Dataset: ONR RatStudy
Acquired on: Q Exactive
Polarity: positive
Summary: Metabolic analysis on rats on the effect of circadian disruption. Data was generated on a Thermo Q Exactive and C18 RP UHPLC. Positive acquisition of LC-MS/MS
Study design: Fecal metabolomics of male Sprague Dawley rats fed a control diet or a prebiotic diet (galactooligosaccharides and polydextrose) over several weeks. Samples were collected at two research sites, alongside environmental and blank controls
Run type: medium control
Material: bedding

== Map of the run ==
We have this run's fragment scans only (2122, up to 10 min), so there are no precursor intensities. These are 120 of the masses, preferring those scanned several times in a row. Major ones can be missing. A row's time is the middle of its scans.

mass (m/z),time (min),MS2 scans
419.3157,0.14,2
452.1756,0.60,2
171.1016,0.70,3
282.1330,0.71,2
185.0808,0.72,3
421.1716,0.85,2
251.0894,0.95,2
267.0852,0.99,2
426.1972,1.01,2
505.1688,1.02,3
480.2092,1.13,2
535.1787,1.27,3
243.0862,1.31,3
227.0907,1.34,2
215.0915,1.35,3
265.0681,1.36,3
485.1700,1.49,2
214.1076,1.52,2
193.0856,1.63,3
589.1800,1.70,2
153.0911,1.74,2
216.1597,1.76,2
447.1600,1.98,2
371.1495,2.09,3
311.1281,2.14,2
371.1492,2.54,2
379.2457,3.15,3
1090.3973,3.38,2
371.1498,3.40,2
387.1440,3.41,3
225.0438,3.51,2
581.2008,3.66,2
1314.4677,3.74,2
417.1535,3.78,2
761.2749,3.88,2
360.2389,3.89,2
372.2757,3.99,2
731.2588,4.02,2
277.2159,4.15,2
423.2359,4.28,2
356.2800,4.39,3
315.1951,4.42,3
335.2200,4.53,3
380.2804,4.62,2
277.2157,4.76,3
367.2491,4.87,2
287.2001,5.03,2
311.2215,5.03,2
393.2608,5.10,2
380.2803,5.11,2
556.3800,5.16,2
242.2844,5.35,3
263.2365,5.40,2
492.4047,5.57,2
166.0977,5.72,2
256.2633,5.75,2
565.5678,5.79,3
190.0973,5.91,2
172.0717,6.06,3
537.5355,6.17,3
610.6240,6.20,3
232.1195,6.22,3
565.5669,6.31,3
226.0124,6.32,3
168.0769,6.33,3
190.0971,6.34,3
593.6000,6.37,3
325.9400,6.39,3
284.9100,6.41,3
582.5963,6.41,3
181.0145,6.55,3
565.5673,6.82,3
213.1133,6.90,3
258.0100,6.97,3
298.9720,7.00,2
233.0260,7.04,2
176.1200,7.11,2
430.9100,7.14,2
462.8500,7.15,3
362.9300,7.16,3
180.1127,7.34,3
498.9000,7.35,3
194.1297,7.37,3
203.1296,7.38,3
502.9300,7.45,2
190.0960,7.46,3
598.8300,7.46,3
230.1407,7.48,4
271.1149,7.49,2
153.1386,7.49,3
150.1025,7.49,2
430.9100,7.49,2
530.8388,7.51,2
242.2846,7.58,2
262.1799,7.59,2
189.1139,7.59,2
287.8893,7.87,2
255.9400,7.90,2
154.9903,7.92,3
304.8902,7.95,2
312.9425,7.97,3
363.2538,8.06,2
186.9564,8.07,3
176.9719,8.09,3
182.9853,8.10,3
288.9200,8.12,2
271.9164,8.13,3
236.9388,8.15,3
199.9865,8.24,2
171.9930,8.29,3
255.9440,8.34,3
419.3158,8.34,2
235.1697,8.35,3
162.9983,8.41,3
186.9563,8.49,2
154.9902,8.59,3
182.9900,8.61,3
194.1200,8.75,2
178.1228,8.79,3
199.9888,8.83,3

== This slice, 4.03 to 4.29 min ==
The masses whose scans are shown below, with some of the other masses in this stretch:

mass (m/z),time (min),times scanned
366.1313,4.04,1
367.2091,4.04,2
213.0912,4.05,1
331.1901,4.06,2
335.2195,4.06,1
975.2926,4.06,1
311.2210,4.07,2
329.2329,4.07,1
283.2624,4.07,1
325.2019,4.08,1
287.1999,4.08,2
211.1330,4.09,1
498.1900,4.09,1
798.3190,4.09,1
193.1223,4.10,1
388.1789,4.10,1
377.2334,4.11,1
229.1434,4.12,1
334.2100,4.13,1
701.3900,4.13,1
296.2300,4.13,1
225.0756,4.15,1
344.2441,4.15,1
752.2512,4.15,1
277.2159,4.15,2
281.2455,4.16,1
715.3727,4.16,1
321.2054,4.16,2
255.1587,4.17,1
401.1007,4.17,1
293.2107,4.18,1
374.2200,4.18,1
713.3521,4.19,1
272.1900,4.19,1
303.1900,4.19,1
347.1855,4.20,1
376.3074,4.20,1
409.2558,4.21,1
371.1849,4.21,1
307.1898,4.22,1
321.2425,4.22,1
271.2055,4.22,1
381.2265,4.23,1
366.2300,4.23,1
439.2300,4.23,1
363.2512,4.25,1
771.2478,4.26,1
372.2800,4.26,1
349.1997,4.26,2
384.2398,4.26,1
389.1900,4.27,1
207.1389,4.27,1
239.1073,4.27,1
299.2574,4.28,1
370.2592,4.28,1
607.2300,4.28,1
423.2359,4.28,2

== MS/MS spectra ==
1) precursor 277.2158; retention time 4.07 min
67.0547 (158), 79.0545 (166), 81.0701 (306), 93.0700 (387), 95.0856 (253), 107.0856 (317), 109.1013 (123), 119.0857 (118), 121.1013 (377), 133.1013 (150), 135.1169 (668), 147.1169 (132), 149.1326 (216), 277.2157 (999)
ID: Ion formula C18H29O2+; adduct and structure open. (p = 1.00). Likely class: Fatty Acyls.
Annotated peaks: 67.0547 C5H7+; 79.0545 C6H7+; 81.0701 C6H9+; 93.0700 C7H9+; 95.0856 C7H11+; 107.0856 C8H11+; 109.1013 C8H13+; 119.0857 C9H11+; 121.1013 C9H13+; 133.1013 C10H13+; 135.1169 C10H15+; 147.1169 C11H15+; 149.1326 C11H17+; 277.2157 precursor

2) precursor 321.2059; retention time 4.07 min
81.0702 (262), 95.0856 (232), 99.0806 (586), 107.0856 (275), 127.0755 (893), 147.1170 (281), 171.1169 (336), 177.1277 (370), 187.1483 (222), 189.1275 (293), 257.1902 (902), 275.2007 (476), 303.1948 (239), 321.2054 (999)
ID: C19H29O4+; most likely C19H28O4 as [M+H]+. No structure assigned. (p = 0.72).
Annotated peaks: 81.0702 C6H9+; 95.0856 C7H11+; 99.0806 C6H11O+; 107.0856 C8H11+; 127.0755 C7H11O2+; 147.1170 C11H15+; 171.1169 C13H15+; 177.1277 C12H17O+; 187.1483 C14H19+; 189.1275 C13H17O+; 257.1902 C18H25O+ (CH2O2 + H2O lost); 275.2007 C18H27O2+ (CH2O2 lost); 303.1948 C19H27O3+ (H2O lost); 321.2054 precursor

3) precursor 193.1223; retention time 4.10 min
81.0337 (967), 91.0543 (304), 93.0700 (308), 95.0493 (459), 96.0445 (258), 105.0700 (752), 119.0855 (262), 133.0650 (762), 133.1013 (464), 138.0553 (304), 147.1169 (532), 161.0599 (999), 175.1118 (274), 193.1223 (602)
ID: Ion formula C12H17O2+; adduct and structure open. (p = 0.99).
Annotated peaks: 81.0337 C5H5O+; 91.0543 C7H7+; 93.0700 C7H9+; 95.0493 C6H7O+ (C6H10O lost); 105.0700 C8H9+ (C4H8O2 lost); 119.0855 C9H11+ (C3H6O2 lost); 133.0650 C9H9O+ (C3H8O lost); 133.1013 C10H13+ (C2H4O2 lost); 147.1169 C11H15+ (CH2O2 lost); 175.1118 C12H15O+ (H2O lost); 193.1223 precursor

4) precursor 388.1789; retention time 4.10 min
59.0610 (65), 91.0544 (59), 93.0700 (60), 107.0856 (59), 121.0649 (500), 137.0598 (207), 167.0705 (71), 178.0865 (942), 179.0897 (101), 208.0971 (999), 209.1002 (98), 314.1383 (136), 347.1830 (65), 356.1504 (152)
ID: Small ions: 107.0856 C8H11+, 93.0700 C7H9+, 91.0544 C7H7+, 59.0610 C2H7N2+. Formula candidates: C18H30NO6S+ 0.30.

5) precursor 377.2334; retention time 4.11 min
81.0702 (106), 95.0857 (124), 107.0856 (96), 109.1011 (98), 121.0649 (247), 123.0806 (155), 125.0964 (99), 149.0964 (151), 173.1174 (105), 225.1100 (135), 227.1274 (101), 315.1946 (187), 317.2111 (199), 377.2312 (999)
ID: Best ion formula, uncertain: C22H33O5+. (p = 0.75).
Annotated peaks: 81.0702 C6H9+; 95.0857 C7H11+; 107.0856 C8H11+; 109.1011 C8H13+; 121.0649 C8H9O+; 123.0806 C8H11O+; 125.0964 C8H13O+; 149.0964 C10H13O+; 173.1174 C9H17O3+; 227.1274 C12H19O4+; 315.1946 C20H27O3+ (C2H6O2 lost); 317.2111 C20H29O3+ (C2H4O2 lost); 377.2312 precursor

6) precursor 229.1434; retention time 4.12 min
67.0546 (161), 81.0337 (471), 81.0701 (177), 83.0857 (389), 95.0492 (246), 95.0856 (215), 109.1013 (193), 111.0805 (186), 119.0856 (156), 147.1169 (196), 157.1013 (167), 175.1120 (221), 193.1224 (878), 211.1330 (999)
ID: Ion formula C12H21O4+; adduct and structure open. (p = 1.00).
Annotated peaks: 67.0546 C5H7+; 81.0337 C5H5O+; 81.0701 C6H9+; 83.0857 C6H11+; 95.0492 C6H7O+; 95.0856 C7H11+; 109.1013 C8H13+; 111.0805 C7H11O+; 119.0856 C9H11+; 147.1169 C11H15+; 157.1013 C12H13+; 175.1120 C12H15O+ (3 H2O lost); 193.1224 C12H17O2+ (2 H2O lost); 211.1330 C12H19O3+ (H2O lost)

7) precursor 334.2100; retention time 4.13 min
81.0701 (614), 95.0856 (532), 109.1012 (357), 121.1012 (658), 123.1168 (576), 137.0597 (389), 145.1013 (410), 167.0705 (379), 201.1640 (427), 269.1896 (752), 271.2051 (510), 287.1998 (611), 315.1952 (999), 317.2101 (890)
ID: Small ions: 123.1168 C9H15+, 121.1012 C9H13+, 109.1012 C8H13+, 95.0856 C7H11+, 81.0701 C6H9+.

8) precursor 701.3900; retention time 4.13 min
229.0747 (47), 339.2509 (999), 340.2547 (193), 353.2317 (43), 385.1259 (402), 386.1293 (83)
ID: Formula candidates: C38H52F3N4O5+ 0.20.

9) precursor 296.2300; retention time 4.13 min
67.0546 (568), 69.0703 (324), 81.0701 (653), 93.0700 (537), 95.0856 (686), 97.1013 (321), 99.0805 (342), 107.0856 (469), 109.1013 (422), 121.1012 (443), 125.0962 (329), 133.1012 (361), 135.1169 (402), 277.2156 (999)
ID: Ion formula C18H31O3+; adduct and structure open. What was isolated is the M+1 isotope of that ion. (p = 0.91)

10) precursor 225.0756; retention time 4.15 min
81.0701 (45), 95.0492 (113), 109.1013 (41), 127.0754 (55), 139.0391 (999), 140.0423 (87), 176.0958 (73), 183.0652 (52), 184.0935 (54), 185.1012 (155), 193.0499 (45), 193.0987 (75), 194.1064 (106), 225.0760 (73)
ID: Ion formula C11H13O5+; adduct and structure open. (p = 0.94).
Annotated peaks: 81.0701 C6H9+; 95.0492 C6H7O+; 109.1013 C8H13+; 127.0754 C7H11O2+ (C4H2O3 lost); 139.0391 C7H7O3+ (C4H6O2 lost); 183.0652 C9H11O4+ (C2H2O lost); 193.0499 C10H9O4+ (CH4O lost); 225.0760 precursor

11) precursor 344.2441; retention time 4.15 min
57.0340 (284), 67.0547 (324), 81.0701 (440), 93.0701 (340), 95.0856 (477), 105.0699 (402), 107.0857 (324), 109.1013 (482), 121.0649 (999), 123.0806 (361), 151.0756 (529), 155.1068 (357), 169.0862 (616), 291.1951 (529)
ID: C18H34NO5+; most likely C18H30O5 as [M+NH4]+. No structure assigned. (p = 0.95).
Annotated peaks: 57.0340 C3H5O+; 67.0547 C5H7+; 81.0701 C6H9+; 93.0701 C7H9+; 95.0856 C7H11+; 105.0699 C8H9+; 107.0857 C8H11+; 109.1013 C8H13+; 121.0649 C8H9O+; 123.0806 C8H11O+; 151.0756 C9H11O2+; 155.1068 C9H15O2+; 169.0862 C9H13O3+; 291.1951 C18H27O3+ (2 H2O + NH3 lost)

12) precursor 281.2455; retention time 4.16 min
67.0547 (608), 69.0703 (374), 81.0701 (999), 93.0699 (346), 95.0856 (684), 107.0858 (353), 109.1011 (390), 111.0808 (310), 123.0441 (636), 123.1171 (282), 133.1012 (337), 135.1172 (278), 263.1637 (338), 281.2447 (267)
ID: Ion formula C18H33O2+; adduct and structure open. (p = 1.00). Likely class: Fatty Acyls.
Annotated peaks: 67.0547 C5H7+; 69.0703 C5H9+; 81.0701 C6H9+; 93.0699 C7H9+; 95.0856 C7H11+; 107.0858 C8H11+; 109.1011 C8H13+; 111.0808 C7H11O+; 123.1171 C9H15+; 133.1012 C10H13+; 135.1172 C10H15+; 281.2447 precursor

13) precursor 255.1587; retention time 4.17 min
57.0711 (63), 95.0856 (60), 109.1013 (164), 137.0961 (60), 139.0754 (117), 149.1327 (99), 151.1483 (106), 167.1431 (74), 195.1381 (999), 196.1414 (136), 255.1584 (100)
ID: C14H23O4+; most likely C14H22O4 as [M+H]+. No structure assigned. (p = 0.90).
Annotated peaks: 95.0856 C7H11+; 109.1013 C8H13+; 137.0961 C9H13O+; 139.0754 C8H11O2+; 149.1327 C11H17+; 151.1483 C11H19+; 167.1431 C11H19O+ (C3H4O3 lost); 195.1381 C12H19O2+ (C2H4O2 lost); 255.1584 precursor

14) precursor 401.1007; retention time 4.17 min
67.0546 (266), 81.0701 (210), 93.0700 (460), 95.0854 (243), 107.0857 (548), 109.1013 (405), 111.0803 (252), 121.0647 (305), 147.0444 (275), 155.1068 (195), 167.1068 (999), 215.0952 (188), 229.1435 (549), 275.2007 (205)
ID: Small ions: 109.1013 C8H13+, 107.0857 C8H11+, 95.0854 C7H11+, 93.0700 C7H9+, 81.0701 C6H9+, 67.0546 C5H7+. Formula candidates: C16H21N2O8S+ 0.24.

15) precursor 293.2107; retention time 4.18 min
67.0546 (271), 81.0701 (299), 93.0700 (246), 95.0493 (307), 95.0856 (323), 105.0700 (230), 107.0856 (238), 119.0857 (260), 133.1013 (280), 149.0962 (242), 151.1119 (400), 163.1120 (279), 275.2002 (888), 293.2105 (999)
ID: Ion formula C18H29O3+; adduct and structure open. (p = 1.00). Likely class: Fatty Acyls.
Annotated peaks: 67.0546 C5H7+; 81.0701 C6H9+; 93.0700 C7H9+; 95.0493 C6H7O+; 95.0856 C7H11+; 105.0700 C8H9+; 107.0856 C8H11+; 119.0857 C9H11+; 133.1013 C10H13+; 149.0962 C10H13O+; 151.1119 C10H15O+; 163.1120 C11H15O+; 275.2002 C18H27O2+ (H2O lost); 293.2105 precursor

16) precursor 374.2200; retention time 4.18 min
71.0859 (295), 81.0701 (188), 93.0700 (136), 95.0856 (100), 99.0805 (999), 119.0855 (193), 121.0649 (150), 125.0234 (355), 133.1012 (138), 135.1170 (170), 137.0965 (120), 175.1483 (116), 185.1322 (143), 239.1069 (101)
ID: C18H32NO7+; most likely C18H28O7 as [M+NH4]+. No structure assigned. (p = 0.85).
Annotated peaks: 71.0859 C5H11+; 81.0701 C6H9+; 93.0700 C7H9+; 95.0856 C7H11+; 99.0805 C6H11O+; 119.0855 C9H11+; 121.0649 C8H9O+; 125.0234 C6H5O3+; 133.1012 C10H13+; 135.1170 C10H15+; 137.0965 C9H13O+; 175.1483 C13H19+; 185.1322 C14H17+
Chance of each structure for C18H28O7 [M+NH4]+: OC1(O)C(C2COC3(CCCCC3)O2)OC2OC3(CCCCC3)OC21 (22%); OC1(O)OC(C2COC3(CCCCC3)O2)C2OC3(CCCCC3)OC21 (22%); not listed (56%)

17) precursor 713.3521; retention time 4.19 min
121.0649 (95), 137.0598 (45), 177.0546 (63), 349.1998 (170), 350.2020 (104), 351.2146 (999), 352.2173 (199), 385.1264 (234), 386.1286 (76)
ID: Formula candidates: C37H54NaO12+ 0.21.

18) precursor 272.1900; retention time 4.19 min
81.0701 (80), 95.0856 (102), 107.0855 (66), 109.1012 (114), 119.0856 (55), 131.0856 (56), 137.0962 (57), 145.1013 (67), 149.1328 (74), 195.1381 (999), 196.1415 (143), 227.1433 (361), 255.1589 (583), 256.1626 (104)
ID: Small ions: 149.1328 C11H17+, 109.1012 C8H13+, 107.0855 C8H11+, 95.0856 C7H11+, 81.0701 C6H9+.

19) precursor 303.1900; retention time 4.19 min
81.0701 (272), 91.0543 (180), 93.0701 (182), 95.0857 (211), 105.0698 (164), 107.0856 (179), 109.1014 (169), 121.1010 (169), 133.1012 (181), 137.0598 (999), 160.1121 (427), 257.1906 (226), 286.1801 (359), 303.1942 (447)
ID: Best ion formula, uncertain: C14H27N2O5+. This spectrum alone may not be enough to confirm it. (p = 0.66).
Annotated peaks: 81.0701 C6H9+; 91.0543 C7H7+; 93.0701 C7H9+; 95.0857 C7H11+; 105.0698 C8H9+; 107.0856 C8H11+; 109.1014 C8H13+; 121.1010 C9H13+; 133.1012 C10H13+; 137.0598 C8H9O2+; 160.1121 C11H14N+; 303.1942 precursor

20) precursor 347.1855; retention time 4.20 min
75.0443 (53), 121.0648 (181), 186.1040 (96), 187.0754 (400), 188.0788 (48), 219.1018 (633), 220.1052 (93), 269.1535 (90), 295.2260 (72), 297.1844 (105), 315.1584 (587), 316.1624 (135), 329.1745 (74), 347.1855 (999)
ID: Ion formula C20H27O5+; adduct and structure open. (p = 1.00).
Annotated peaks: 75.0443 C3H7O2+; 121.0648 C8H9O+; 186.1040 C13H14O+•; 187.0754 C12H11O2+; 219.1018 C13H15O3+; 269.1535 C18H21O2+ (C2H6O3 lost); 315.1584 C19H23O4+ (CH4O lost); 329.1745 C20H25O4+ (H2O lost); 347.1855 precursor

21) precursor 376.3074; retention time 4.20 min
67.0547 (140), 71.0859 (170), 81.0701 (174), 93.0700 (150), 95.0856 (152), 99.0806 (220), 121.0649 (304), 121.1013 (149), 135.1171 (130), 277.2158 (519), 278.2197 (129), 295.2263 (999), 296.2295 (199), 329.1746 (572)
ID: Small ions: 135.1171 C10H15+, 121.1013 C9H13+, 95.0856 C7H11+, 93.0700 C7H9+, 81.0701 C6H9+, 71.0859 C5H11+, 67.0547 C5H7+.

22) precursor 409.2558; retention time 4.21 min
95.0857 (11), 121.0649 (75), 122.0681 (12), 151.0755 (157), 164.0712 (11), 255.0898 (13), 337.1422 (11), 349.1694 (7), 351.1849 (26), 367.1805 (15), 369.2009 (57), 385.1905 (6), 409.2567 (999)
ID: Best ion formula, uncertain: C21H38NaO6+. This ion alone may not settle the call. (p = 0.70).
Annotated peaks: 95.0857 C7H11+; 121.0649 C8H9O+; 151.0755 C9H11O2+; 409.2567 precursor

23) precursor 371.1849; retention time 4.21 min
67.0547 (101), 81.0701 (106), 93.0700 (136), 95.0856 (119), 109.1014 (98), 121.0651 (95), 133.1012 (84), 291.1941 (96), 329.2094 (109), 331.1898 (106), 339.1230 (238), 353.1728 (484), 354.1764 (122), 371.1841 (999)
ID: C20H28NaO5+; most likely C20H28O5 as [M+Na]+. No structure assigned. This scan alone may not settle the call. (p = 0.77).
Annotated peaks: 67.0547 C5H7+; 81.0701 C6H9+; 93.0700 C7H9+; 95.0856 C7H11+; 109.1014 C8H13+; 121.0651 C8H9O+; 133.1012 C10H13+; 353.1728 C20H26NaO4+ (H2O lost); 371.1841 precursor

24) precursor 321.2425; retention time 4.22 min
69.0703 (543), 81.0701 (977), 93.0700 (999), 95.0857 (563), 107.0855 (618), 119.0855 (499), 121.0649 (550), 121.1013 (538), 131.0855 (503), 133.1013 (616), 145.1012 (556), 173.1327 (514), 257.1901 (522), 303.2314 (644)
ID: C20H33O3+; most likely C20H32O3 as [M+H]+. No structure assigned. (p = 0.79).
Annotated peaks: 69.0703 C5H9+; 81.0701 C6H9+; 93.0700 C7H9+; 95.0857 C7H11+; 107.0855 C8H11+; 119.0855 C9H11+; 121.0649 C8H9O+; 121.1013 C9H13+; 131.0855 C10H11+; 133.1013 C10H13+; 145.1012 C11H13+; 173.1327 C13H17+; 257.1901 C18H25O+; 303.2314 C20H31O2+ (H2O lost)

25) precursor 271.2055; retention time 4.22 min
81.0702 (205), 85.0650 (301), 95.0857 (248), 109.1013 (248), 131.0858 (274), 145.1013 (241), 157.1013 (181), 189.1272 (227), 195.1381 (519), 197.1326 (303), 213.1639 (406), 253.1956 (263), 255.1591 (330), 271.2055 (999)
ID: Ion formula C19H27O+; adduct and structure open. (p = 0.93). Likely class: Steroids and steroid derivatives. This scan alone may not settle the call.
Annotated peaks: 81.0702 C6H9+; 85.0650 C5H9O+; 95.0857 C7H11+; 109.1013 C8H13+; 131.0858 C10H11+; 145.1013 C11H13+; 157.1013 C12H13+; 189.1272 C13H17O+ (C6H10 lost); 197.1326 C15H17+ (C4H10O lost); 213.1639 C16H21+ (C3H6O lost); 253.1956 C19H25+ (H2O lost); 271.2055 precursor
Chance of each structure for C19H26O [M+H]+: CC12CCCC=C1CCC1C2=CCC2(C)C(=O)CCC12 (21%); not listed (79%)

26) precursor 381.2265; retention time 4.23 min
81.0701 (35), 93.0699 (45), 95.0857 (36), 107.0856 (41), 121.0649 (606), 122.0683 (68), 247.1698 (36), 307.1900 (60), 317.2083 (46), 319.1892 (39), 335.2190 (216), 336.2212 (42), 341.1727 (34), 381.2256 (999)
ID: Best ion formula, uncertain: C21H33O6+. (p = 0.54).
Annotated peaks: 81.0701 C6H9+; 93.0699 C7H9+; 95.0857 C7H11+; 107.0856 C8H11+; 121.0649 C8H9O+; 247.1698 C16H23O2+; 307.1900 C18H27O4+ (C3H6O2 lost); 319.1892 C19H27O4+ (C2H6O2 lost); 381.2256 precursor

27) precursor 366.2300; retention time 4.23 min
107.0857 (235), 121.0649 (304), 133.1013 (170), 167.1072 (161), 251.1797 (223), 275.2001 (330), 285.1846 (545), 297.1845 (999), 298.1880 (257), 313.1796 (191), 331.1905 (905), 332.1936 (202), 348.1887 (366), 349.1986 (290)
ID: Comes out with scan 23, and the two masses fit one molecule, C20H28O5, as [M+Na]+ there and [M+NH4]+ here. That would make the ion C20H32NO5+.
Annotated peaks: 107.0857 C8H11+; 121.0649 C8H9O+; 133.1013 C10H13+; 167.1072 C10H15O2+; 251.1797 C19H23+; 275.2001 C18H27O2+ (C2H5NO3 lost); 285.1846 C19H25O2+; 313.1796 C20H25O3+ (2 H2O + NH3 lost); 331.1905 C20H27O4+ (H2O + NH3 lost)

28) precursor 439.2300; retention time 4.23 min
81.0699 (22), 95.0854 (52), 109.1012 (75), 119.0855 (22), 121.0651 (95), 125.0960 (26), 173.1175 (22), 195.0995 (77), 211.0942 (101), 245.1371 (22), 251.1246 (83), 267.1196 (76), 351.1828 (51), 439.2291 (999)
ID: C21H36NaO8+; most likely C21H36O8 as [M+Na]+. No structure assigned. (p = 0.93).
Annotated peaks: 81.0699 C6H9+; 95.0854 C7H11+; 109.1012 C8H13+; 119.0855 C9H11+; 121.0651 C8H9O+; 125.0960 C8H13O+; 173.1175 C9H17O3+; 195.0995 C9H16NaO3+; 211.0942 C9H16NaO4+; 251.1246 C12H20NaO4+; 267.1196 C12H20NaO5+; 439.2291 precursor

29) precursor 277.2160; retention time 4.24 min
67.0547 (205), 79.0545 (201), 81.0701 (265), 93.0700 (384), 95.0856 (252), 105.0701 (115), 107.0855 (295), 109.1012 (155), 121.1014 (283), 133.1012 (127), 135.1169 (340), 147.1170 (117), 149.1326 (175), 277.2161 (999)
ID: Ion formula C18H29O2+; adduct and structure open. (p = 1.00).
Annotated peaks: 67.0547 C5H7+; 79.0545 C6H7+; 81.0701 C6H9+; 93.0700 C7H9+; 95.0856 C7H11+; 105.0701 C8H9+; 107.0855 C8H11+; 109.1012 C8H13+; 121.1014 C9H13+; 133.1012 C10H13+; 135.1169 C10H15+; 147.1170 C11H15+; 149.1326 C11H17+; 277.2161 precursor

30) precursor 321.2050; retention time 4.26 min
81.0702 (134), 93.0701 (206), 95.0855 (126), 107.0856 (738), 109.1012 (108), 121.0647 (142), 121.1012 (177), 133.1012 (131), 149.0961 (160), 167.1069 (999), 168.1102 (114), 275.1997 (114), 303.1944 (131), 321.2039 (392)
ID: Ion formula C19H29O4+; adduct and structure open. (p = 0.99).
Annotated peaks: 81.0702 C6H9+; 93.0701 C7H9+; 95.0855 C7H11+; 107.0856 C8H11+; 109.1012 C8H13+; 121.0647 C8H9O+; 121.1012 C9H13+; 133.1012 C10H13+; 149.0961 C10H13O+; 167.1069 C10H15O2+; 275.1997 C18H27O2+ (CH2O2 lost); 303.1944 C19H27O3+ (H2O lost); 321.2039 precursor
Chance of each structure for C19H28O4 [M+H]+: CC1(C(=O)O)CCCC2(C)C3CCC4(O)CC3(CCC12)CC4=O (15%); not listed (85%)

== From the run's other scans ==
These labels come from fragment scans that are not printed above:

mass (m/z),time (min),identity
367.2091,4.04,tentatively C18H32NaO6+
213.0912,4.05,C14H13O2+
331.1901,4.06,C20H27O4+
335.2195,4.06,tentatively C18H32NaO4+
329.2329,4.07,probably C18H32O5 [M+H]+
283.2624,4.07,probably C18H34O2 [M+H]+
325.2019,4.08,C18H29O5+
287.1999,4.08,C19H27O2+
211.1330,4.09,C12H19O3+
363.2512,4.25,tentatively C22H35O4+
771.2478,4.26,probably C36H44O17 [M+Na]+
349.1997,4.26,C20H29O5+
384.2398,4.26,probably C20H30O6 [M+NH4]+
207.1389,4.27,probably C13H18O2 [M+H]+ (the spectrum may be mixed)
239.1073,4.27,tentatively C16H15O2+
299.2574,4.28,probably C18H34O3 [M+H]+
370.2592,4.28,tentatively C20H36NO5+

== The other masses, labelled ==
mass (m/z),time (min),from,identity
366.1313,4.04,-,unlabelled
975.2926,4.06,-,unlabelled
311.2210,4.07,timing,probably [M+H-H2O]+ of the molecule that gives 329.2329 (C18H32O5)
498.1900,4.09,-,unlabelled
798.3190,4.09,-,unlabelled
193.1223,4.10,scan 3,C12H17O2+
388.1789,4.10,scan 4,unlabelled
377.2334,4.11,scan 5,tentatively C22H33O5+
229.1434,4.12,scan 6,C12H21O4+
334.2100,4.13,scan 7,unlabelled
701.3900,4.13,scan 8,unlabelled
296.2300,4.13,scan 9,perhaps an isotope peak of C18H31O3+
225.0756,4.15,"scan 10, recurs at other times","C11H13O5+ (perhaps background, or a peak's tail)"
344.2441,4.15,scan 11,probably C18H30O5 [M+NH4]+
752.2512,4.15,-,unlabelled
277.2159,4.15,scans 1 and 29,C18H29O2+
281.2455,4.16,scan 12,C18H33O2+
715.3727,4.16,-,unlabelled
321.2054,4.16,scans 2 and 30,probably C19H28O4 [M+H]+
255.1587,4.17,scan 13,probably C14H22O4 [M+H]+
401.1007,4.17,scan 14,unlabelled
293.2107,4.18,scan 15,C18H29O3+
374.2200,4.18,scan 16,probably C18H28O7 [M+NH4]+
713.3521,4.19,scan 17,unlabelled
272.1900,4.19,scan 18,unlabelled
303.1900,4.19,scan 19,tentatively C14H27N2O5+
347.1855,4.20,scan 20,C20H27O5+
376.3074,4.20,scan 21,unlabelled
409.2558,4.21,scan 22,tentatively C21H38NaO6+
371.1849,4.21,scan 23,probably C20H28O5 [M+Na]+
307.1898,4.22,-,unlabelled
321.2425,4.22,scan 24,probably C20H32O3 [M+H]+
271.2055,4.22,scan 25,probably C19H27O+
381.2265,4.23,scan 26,tentatively C21H33O6+
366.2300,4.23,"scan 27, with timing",probably [M+NH4]+ of the molecule that gives 371.1849 (C20H28O5)
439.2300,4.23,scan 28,probably C21H36O8 [M+Na]+
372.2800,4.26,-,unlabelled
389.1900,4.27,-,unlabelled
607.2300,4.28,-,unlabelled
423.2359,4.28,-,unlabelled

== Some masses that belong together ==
- At 4.07 min, 2 masses probably come from one molecule, C18H32O5: 329.2329 [M+H]+ and 311.2210 [M+H-H2O]+.
- At 4.21 min, 2 masses probably come from one molecule, C20H28O5: 371.1849 [M+Na]+ and 366.2300 [M+NH4]+.